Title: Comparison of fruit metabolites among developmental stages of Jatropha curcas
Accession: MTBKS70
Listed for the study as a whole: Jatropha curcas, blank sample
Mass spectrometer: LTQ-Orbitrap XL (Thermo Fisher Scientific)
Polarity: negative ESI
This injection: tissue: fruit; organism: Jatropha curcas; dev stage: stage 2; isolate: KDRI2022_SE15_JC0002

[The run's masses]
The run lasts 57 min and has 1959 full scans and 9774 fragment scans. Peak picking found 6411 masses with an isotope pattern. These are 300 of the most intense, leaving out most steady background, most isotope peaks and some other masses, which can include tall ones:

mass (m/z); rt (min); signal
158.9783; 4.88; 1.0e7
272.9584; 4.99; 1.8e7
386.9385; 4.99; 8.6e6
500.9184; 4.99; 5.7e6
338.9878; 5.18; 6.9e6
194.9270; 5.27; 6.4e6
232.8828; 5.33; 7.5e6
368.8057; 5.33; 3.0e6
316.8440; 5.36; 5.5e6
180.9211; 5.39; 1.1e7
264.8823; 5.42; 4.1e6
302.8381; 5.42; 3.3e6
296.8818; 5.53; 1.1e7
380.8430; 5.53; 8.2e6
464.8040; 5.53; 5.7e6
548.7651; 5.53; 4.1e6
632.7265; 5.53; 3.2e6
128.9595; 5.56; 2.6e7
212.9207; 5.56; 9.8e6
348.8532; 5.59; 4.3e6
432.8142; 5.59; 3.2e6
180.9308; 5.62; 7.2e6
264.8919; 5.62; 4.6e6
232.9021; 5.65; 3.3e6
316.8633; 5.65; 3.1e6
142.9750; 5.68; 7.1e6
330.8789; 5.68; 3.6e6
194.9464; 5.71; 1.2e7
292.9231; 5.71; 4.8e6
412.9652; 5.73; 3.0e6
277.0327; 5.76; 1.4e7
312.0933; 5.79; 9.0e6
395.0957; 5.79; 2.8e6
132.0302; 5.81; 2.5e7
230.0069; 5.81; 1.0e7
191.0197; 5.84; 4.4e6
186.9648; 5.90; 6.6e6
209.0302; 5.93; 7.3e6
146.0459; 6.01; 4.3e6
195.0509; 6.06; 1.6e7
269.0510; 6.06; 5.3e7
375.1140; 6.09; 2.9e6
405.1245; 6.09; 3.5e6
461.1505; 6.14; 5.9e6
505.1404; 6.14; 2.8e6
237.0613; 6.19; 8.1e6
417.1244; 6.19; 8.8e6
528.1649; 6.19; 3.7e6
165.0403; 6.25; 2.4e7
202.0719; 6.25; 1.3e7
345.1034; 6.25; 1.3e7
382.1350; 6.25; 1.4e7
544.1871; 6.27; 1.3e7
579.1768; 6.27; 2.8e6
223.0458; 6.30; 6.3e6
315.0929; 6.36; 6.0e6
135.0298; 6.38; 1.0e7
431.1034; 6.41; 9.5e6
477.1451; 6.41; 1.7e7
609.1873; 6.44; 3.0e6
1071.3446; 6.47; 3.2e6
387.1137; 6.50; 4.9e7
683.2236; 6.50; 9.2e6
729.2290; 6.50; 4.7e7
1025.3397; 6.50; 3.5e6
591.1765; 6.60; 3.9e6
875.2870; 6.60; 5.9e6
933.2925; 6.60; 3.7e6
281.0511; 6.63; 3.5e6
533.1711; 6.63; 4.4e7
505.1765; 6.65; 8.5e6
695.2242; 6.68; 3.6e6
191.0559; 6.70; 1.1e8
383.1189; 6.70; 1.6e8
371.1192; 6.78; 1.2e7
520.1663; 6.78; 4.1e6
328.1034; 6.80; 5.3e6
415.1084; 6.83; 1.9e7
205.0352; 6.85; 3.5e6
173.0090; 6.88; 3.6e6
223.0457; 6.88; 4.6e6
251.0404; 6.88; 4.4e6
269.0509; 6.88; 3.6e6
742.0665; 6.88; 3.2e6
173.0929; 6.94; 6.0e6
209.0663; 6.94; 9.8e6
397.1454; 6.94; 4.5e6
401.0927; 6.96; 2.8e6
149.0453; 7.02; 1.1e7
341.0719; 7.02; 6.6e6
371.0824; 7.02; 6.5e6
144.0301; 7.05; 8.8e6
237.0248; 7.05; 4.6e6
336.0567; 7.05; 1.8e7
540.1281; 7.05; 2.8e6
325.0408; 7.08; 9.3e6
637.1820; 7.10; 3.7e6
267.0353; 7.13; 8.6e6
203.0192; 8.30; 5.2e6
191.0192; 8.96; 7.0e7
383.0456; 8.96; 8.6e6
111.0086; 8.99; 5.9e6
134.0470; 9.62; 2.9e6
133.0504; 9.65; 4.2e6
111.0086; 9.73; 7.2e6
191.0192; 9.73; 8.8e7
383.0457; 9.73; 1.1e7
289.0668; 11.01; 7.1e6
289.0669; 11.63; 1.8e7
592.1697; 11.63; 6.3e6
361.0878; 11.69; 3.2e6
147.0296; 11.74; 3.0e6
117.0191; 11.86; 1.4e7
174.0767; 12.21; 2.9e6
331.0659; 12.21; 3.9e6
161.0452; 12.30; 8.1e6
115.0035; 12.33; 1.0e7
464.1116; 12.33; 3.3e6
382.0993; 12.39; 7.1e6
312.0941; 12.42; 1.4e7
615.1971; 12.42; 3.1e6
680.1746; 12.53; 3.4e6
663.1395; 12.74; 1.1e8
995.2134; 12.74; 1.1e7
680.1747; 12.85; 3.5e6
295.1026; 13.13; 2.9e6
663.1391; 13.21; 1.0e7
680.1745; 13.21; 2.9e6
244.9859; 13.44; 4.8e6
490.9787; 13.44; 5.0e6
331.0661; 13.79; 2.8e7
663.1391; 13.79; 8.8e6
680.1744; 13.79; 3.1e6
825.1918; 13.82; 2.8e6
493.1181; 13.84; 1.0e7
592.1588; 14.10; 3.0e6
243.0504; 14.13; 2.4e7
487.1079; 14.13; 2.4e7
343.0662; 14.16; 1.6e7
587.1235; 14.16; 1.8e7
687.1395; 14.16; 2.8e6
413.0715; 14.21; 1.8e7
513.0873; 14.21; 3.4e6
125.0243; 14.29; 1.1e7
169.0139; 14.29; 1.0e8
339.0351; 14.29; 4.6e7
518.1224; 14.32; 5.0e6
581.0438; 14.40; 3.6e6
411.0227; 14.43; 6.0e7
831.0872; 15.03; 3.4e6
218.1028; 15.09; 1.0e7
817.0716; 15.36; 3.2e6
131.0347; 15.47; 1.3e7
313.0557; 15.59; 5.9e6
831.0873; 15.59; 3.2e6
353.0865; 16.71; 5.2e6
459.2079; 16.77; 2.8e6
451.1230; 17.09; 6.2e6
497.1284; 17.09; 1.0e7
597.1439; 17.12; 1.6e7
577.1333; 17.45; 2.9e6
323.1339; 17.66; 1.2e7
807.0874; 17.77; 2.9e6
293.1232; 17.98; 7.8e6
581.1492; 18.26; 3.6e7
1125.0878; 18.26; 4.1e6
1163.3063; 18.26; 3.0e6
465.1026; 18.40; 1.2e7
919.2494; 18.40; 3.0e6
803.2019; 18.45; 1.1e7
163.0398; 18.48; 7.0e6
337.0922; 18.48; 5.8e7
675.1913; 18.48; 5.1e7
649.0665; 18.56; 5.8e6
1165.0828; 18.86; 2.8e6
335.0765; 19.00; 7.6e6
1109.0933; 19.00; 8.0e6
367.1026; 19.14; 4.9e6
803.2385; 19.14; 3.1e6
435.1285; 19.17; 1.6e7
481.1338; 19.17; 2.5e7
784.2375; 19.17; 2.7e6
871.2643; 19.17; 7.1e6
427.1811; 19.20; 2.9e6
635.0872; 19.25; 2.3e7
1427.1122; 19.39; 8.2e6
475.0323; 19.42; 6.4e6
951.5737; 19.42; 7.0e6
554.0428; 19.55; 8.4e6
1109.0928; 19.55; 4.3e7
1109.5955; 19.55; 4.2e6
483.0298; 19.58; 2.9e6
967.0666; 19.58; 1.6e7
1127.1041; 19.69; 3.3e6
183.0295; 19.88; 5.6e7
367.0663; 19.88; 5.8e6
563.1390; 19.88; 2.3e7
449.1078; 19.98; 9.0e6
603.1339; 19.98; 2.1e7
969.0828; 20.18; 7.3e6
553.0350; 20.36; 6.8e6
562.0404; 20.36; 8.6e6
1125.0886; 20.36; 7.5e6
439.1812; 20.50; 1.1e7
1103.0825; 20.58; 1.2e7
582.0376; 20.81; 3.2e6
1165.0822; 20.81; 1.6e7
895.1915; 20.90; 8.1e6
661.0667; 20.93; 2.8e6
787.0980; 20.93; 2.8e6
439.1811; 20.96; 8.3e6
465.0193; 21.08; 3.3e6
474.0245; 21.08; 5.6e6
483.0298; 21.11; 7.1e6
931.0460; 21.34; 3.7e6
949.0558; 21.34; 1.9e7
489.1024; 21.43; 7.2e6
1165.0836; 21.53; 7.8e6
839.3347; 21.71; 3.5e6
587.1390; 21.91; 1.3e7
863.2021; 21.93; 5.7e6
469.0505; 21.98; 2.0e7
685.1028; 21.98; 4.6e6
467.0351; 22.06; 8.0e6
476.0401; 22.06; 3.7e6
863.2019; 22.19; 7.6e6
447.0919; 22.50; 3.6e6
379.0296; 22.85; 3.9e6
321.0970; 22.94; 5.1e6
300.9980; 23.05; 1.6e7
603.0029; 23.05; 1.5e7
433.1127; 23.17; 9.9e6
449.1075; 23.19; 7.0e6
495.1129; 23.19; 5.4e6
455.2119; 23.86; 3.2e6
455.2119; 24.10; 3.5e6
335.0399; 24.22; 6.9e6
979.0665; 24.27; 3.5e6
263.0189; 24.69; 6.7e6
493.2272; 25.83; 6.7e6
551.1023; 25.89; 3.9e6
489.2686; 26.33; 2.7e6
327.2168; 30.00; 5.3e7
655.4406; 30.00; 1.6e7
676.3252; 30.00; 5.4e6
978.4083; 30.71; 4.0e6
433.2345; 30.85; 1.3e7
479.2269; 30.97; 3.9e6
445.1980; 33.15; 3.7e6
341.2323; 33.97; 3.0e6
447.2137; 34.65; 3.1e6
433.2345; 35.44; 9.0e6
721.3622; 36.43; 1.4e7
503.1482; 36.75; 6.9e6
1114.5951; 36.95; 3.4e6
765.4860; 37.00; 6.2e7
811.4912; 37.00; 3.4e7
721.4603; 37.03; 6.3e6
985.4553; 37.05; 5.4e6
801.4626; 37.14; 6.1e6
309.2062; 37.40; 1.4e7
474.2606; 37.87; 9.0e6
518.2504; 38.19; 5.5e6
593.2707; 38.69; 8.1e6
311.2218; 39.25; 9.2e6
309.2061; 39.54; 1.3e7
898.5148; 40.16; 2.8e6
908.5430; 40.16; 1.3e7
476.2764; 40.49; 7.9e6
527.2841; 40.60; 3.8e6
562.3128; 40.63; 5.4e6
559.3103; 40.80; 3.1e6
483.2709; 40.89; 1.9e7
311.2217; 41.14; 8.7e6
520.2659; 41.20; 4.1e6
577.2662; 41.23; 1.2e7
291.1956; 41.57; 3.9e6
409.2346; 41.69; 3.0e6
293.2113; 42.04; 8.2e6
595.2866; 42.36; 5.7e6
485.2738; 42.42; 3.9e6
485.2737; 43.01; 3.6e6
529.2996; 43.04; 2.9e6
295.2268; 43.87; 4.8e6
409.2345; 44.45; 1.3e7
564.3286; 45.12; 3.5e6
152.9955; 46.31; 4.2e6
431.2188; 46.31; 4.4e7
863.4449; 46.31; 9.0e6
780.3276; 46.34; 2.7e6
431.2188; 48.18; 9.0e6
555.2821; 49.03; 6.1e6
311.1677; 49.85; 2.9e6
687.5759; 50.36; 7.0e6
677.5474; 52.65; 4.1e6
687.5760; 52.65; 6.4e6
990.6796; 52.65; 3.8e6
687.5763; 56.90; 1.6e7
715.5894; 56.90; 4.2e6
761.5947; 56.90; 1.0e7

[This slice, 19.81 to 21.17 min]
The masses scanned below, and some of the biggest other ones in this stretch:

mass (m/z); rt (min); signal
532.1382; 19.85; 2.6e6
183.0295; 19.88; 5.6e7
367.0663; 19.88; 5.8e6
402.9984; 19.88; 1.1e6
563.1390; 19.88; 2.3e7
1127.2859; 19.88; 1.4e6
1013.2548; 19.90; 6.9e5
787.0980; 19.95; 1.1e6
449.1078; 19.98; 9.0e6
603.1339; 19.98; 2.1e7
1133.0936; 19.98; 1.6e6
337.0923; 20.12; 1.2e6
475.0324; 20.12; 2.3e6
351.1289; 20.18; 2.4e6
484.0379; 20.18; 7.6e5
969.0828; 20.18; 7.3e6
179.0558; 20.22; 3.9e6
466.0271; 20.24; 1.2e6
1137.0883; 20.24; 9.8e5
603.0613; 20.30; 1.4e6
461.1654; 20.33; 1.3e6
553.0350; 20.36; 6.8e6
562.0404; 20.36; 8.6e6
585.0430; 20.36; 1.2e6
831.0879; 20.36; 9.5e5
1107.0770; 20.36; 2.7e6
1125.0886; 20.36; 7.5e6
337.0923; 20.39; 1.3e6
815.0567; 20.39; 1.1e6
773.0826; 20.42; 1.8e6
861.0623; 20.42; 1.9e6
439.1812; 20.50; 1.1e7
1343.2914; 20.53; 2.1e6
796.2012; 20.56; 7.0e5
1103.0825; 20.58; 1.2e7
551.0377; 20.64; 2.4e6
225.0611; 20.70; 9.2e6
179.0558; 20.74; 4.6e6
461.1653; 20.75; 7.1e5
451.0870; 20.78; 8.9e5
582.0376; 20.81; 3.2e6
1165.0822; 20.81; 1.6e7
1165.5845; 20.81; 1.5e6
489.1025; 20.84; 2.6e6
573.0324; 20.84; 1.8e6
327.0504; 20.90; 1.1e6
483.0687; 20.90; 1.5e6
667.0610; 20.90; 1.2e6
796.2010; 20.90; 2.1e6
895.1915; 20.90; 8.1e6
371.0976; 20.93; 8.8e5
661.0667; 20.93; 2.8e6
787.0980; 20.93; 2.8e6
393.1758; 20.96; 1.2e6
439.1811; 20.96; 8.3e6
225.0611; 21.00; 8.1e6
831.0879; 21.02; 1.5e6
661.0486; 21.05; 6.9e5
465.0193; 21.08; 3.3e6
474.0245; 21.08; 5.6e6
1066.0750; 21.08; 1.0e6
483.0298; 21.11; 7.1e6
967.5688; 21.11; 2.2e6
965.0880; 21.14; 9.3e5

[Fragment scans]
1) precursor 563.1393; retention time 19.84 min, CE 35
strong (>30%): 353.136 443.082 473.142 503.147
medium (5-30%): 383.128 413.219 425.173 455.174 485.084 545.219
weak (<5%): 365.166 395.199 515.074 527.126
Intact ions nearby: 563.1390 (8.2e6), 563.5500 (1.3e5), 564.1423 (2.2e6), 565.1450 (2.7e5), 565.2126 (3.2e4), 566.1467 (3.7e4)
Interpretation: Ion formula C26H27O14-; adduct and structure open. A better scan would help confirm this. Estimated probability 0.94.

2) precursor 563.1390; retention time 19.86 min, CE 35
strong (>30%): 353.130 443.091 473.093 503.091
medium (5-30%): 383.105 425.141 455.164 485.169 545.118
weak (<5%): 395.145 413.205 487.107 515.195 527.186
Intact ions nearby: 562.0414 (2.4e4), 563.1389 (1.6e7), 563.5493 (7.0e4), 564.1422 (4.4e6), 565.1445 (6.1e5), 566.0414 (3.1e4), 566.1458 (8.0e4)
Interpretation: Ion formula C26H27O14-; adduct and structure open. A better scan would help confirm this. Some main peaks are unassigned, so the spectrum may be mixed.

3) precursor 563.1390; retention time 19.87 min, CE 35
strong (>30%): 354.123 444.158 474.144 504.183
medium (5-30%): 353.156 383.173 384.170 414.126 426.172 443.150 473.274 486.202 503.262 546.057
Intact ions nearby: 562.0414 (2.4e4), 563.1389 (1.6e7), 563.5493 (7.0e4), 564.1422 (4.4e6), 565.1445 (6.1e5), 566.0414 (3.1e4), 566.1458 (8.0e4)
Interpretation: Ion formula C26H27O14-; adduct and structure open. A better scan would help confirm this. Some main peaks are unassigned, so the spectrum may be mixed.

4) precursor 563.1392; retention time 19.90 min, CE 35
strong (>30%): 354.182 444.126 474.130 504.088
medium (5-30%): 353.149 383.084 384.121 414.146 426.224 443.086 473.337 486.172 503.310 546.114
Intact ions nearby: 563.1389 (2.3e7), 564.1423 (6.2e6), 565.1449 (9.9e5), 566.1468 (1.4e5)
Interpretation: Ion formula C26H27O14-; adduct and structure open. A better scan would help confirm this.

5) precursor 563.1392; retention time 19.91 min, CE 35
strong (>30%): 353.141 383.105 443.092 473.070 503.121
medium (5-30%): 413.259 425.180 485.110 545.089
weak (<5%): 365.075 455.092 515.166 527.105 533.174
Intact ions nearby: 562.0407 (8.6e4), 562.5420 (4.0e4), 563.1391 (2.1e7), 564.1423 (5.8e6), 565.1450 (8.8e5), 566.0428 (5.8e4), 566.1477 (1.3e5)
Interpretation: Ion formula C26H27O14-; adduct and structure open. A better scan would help confirm this. Estimated probability 0.94.

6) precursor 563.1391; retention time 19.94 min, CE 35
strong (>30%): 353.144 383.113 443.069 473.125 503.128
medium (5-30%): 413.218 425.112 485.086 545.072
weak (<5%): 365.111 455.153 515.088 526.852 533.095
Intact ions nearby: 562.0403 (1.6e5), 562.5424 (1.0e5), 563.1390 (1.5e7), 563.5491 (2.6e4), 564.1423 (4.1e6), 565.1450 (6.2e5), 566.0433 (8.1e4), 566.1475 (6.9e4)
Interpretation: Ion formula C26H27O14-; adduct and structure open. A better scan would help confirm this. Some main peaks are unassigned, so the spectrum may be mixed.

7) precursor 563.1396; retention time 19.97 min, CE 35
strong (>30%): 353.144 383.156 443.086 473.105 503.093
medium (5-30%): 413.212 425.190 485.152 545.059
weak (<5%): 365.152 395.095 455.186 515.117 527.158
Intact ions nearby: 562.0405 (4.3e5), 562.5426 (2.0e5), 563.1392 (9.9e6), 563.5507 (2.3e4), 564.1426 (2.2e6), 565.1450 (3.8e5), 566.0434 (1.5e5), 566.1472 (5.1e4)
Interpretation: Ion formula C26H27O14-; adduct and structure open. A better scan would help confirm this. Estimated probability 0.94.

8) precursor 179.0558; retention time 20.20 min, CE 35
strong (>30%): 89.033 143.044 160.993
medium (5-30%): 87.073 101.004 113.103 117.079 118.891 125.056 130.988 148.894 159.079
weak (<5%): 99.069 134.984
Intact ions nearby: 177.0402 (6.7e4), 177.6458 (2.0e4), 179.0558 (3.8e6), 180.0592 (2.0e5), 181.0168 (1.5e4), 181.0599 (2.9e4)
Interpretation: Tentative composition C6H11O6-. This ion alone may not settle the call. Some main peaks are unassigned, so the spectrum may be mixed.

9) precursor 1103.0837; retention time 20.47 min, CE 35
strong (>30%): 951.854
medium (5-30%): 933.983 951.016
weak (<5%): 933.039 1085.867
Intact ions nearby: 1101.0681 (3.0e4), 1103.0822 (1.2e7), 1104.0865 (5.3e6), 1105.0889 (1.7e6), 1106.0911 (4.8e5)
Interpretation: Tentative composition C48H31O31-. A better scan would help confirm this. Some main peaks are unassigned, so the spectrum may be mixed.

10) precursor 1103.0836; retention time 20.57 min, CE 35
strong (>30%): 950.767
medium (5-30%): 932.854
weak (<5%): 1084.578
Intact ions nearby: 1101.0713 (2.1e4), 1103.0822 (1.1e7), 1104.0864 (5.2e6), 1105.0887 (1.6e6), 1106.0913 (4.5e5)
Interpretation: Tentative composition C48H31O31-. A better scan would help confirm this. Some main peaks are unassigned, so the spectrum may be mixed.

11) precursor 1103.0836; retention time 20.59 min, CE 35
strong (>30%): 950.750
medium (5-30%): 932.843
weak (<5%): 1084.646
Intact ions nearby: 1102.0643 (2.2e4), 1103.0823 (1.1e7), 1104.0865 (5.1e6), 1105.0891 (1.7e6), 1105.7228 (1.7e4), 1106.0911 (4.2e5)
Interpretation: Tentative composition C48H31O31-. A better scan would help confirm this. Some main peaks are unassigned, so the spectrum may be mixed.

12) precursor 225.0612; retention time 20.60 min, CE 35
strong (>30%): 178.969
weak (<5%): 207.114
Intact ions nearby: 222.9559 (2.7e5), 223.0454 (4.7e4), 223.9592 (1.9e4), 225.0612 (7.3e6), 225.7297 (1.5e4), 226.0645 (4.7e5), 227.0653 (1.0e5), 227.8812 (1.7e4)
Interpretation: Tentative composition C7H13O8-. Some main peaks are unassigned, so the spectrum may be mixed.

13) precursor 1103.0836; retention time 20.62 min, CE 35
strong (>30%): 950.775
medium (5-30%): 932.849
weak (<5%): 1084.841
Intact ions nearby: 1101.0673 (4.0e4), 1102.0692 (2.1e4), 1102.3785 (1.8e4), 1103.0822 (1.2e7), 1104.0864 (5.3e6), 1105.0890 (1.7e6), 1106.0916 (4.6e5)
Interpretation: Tentative composition C48H31O31-. A better scan would help confirm this. Some main peaks are unassigned, so the spectrum may be mixed.

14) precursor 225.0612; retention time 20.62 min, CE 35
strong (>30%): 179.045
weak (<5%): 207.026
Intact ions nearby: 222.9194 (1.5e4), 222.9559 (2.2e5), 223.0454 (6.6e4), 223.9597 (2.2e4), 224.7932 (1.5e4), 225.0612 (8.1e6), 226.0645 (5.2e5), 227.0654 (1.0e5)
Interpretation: Tentative composition C7H13O8-. This ion alone may not settle the call. Some main peaks are unassigned, so the spectrum may be mixed.

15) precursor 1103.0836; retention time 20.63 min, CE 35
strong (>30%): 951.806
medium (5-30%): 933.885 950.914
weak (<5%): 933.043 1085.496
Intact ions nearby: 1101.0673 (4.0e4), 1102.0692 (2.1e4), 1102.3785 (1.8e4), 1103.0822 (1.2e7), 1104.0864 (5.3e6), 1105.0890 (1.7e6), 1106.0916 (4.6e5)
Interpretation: Tentative composition C48H31O31-. A better scan would help confirm this. Some main peaks are unassigned, so the spectrum may be mixed.

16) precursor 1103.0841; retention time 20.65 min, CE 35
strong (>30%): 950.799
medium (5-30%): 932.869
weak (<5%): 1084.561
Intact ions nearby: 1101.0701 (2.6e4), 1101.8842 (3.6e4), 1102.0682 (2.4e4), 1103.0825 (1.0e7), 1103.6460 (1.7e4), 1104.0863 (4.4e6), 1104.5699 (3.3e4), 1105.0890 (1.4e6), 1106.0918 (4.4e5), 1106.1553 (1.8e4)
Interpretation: Tentative composition C48H31O31-. A better scan would help confirm this. Some main peaks are unassigned, so the spectrum may be mixed.

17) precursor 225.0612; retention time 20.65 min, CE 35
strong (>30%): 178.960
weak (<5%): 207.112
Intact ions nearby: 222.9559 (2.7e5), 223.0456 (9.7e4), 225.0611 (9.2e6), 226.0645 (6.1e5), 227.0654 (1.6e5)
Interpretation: Tentative composition C7H13O8-. This ion alone may not settle the call. Some main peaks are unassigned, so the spectrum may be mixed.

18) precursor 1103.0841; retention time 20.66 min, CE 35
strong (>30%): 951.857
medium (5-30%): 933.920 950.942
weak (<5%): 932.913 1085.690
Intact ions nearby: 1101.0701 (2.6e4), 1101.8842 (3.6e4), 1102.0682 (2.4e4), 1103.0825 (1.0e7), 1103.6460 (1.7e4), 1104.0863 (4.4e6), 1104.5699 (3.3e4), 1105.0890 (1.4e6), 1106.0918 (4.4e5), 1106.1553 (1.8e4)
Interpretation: Tentative composition C48H31O31-. A better scan would help confirm this. Some main peaks are unassigned, so the spectrum may be mixed.

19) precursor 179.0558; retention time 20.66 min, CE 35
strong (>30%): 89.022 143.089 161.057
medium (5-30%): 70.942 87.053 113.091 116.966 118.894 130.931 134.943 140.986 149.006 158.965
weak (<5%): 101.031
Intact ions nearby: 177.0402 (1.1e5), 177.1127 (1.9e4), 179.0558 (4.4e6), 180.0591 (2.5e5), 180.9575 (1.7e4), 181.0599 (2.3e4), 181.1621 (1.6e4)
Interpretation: Tentative composition C6H11O6-. A better scan would help confirm this. Some main peaks are unassigned, so the spectrum may be mixed.

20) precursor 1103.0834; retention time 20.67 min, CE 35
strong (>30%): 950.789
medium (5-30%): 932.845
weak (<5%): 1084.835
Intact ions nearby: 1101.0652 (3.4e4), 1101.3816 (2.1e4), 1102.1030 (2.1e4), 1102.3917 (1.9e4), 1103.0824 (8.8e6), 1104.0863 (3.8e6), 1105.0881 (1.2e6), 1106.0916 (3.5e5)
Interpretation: Tentative composition C48H31O31-. A better scan would help confirm this. Some main peaks are unassigned, so the spectrum may be mixed.

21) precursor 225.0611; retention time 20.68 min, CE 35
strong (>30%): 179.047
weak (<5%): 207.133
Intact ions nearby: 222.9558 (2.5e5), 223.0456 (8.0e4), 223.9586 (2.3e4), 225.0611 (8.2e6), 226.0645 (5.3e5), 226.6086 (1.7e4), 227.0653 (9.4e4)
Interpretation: Tentative composition C7H13O8-. This ion alone may not settle the call. Some main peaks are unassigned, so the spectrum may be mixed.

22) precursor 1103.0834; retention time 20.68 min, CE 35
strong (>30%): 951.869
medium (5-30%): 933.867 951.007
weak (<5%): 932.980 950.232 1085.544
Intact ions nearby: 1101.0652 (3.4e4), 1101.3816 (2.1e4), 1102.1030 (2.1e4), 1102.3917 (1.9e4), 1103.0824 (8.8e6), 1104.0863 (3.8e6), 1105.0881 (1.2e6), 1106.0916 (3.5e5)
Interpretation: Tentative composition C48H31O31-. A better scan would help confirm this. Some main peaks are unassigned, so the spectrum may be mixed.

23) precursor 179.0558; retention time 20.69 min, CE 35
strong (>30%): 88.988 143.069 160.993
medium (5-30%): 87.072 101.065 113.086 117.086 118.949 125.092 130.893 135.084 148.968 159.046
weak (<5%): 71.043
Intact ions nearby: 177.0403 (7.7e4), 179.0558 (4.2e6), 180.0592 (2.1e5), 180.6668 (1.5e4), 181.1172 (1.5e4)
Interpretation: Tentative composition C6H11O6-. A better scan would help confirm this. Some main peaks are unassigned, so the spectrum may be mixed.

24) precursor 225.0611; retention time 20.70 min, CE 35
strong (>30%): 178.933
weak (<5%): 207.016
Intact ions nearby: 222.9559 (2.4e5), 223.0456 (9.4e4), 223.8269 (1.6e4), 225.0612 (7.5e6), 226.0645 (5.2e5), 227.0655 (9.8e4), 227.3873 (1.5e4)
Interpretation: Tentative composition C7H13O8-. This ion alone may not settle the call. Some main peaks are unassigned, so the spectrum may be mixed.

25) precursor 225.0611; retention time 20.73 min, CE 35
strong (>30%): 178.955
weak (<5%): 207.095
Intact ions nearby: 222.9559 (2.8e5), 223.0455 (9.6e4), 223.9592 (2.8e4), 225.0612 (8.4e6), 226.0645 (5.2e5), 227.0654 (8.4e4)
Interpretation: Tentative composition C7H13O8-. This ion alone may not settle the call. Some main peaks are unassigned, so the spectrum may be mixed.

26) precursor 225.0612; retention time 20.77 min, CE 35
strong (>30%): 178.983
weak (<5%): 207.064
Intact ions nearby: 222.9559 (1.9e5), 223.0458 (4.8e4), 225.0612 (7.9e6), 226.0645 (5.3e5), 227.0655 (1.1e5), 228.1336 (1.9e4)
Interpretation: Tentative composition C7H13O8-. Some main peaks are unassigned, so the spectrum may be mixed.

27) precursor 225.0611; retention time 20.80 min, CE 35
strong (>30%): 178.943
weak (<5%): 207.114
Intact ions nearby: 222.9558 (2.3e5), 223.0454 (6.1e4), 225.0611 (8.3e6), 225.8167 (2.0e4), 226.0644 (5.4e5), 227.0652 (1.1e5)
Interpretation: Tentative composition C7H13O8-. This ion alone may not settle the call. Some main peaks are unassigned, so the spectrum may be mixed.

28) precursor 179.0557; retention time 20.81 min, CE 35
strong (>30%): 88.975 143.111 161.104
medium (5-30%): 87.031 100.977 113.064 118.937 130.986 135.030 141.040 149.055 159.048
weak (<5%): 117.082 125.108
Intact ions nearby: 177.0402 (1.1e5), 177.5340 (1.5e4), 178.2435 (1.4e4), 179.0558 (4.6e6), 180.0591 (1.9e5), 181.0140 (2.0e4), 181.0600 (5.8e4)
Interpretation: Tentative composition C6H11O6-. A better scan would help confirm this. Some main peaks are unassigned, so the spectrum may be mixed.

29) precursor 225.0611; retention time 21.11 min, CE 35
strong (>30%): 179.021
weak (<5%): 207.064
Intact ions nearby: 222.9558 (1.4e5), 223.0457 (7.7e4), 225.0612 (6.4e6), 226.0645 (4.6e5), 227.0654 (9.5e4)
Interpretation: Tentative composition C7H13O8-. Estimated probability 0.62.

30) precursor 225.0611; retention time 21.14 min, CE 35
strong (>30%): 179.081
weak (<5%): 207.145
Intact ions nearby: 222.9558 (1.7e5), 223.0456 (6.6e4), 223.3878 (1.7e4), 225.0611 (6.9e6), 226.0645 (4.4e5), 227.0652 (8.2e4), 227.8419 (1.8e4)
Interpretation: Tentative composition C7H13O8-. A better scan would help confirm this. Some main peaks are unassigned, so the spectrum may be mixed.

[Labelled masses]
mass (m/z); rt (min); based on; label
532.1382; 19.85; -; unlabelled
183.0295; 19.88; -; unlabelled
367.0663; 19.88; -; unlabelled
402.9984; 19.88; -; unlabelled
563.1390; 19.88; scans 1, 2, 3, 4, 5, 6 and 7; probably C26H27O14-
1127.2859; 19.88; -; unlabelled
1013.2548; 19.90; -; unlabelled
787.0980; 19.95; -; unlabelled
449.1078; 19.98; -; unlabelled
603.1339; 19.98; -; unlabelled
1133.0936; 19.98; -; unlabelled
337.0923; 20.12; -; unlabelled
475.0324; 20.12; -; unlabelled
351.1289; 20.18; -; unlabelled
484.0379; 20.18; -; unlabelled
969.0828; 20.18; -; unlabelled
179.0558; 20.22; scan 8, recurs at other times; tentatively C6H11O6- (the spectrum may be mixed) (perhaps background, or a peak's tail)
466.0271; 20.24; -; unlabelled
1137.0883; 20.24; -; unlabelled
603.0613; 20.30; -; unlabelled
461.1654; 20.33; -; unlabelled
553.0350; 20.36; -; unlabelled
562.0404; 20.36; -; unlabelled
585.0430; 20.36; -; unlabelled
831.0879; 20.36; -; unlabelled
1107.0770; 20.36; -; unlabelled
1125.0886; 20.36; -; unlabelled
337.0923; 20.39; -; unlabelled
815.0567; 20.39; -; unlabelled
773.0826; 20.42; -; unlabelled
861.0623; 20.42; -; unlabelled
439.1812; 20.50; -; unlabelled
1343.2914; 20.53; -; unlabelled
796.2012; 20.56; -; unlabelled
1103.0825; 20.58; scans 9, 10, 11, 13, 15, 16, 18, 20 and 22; tentatively C48H31O31- (the spectrum may be mixed)
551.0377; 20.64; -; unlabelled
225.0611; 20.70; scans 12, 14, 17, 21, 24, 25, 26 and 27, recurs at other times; tentatively C7H13O8- (the spectrum may be mixed) (perhaps background, or a peak's tail)
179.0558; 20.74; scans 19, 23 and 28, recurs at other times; tentatively C6H11O6- (the spectrum may be mixed) (perhaps background, or a peak's tail)
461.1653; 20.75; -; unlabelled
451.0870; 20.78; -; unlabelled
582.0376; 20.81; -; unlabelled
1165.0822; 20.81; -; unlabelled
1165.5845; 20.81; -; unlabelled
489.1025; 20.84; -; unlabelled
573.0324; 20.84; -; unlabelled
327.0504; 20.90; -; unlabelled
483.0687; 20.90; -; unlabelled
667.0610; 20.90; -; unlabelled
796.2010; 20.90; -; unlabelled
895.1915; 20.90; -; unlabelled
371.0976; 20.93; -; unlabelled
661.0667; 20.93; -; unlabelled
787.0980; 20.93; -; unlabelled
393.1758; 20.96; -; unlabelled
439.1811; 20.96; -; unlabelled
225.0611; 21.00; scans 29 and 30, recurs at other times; tentatively C7H13O8- (perhaps background, or a peak's tail)
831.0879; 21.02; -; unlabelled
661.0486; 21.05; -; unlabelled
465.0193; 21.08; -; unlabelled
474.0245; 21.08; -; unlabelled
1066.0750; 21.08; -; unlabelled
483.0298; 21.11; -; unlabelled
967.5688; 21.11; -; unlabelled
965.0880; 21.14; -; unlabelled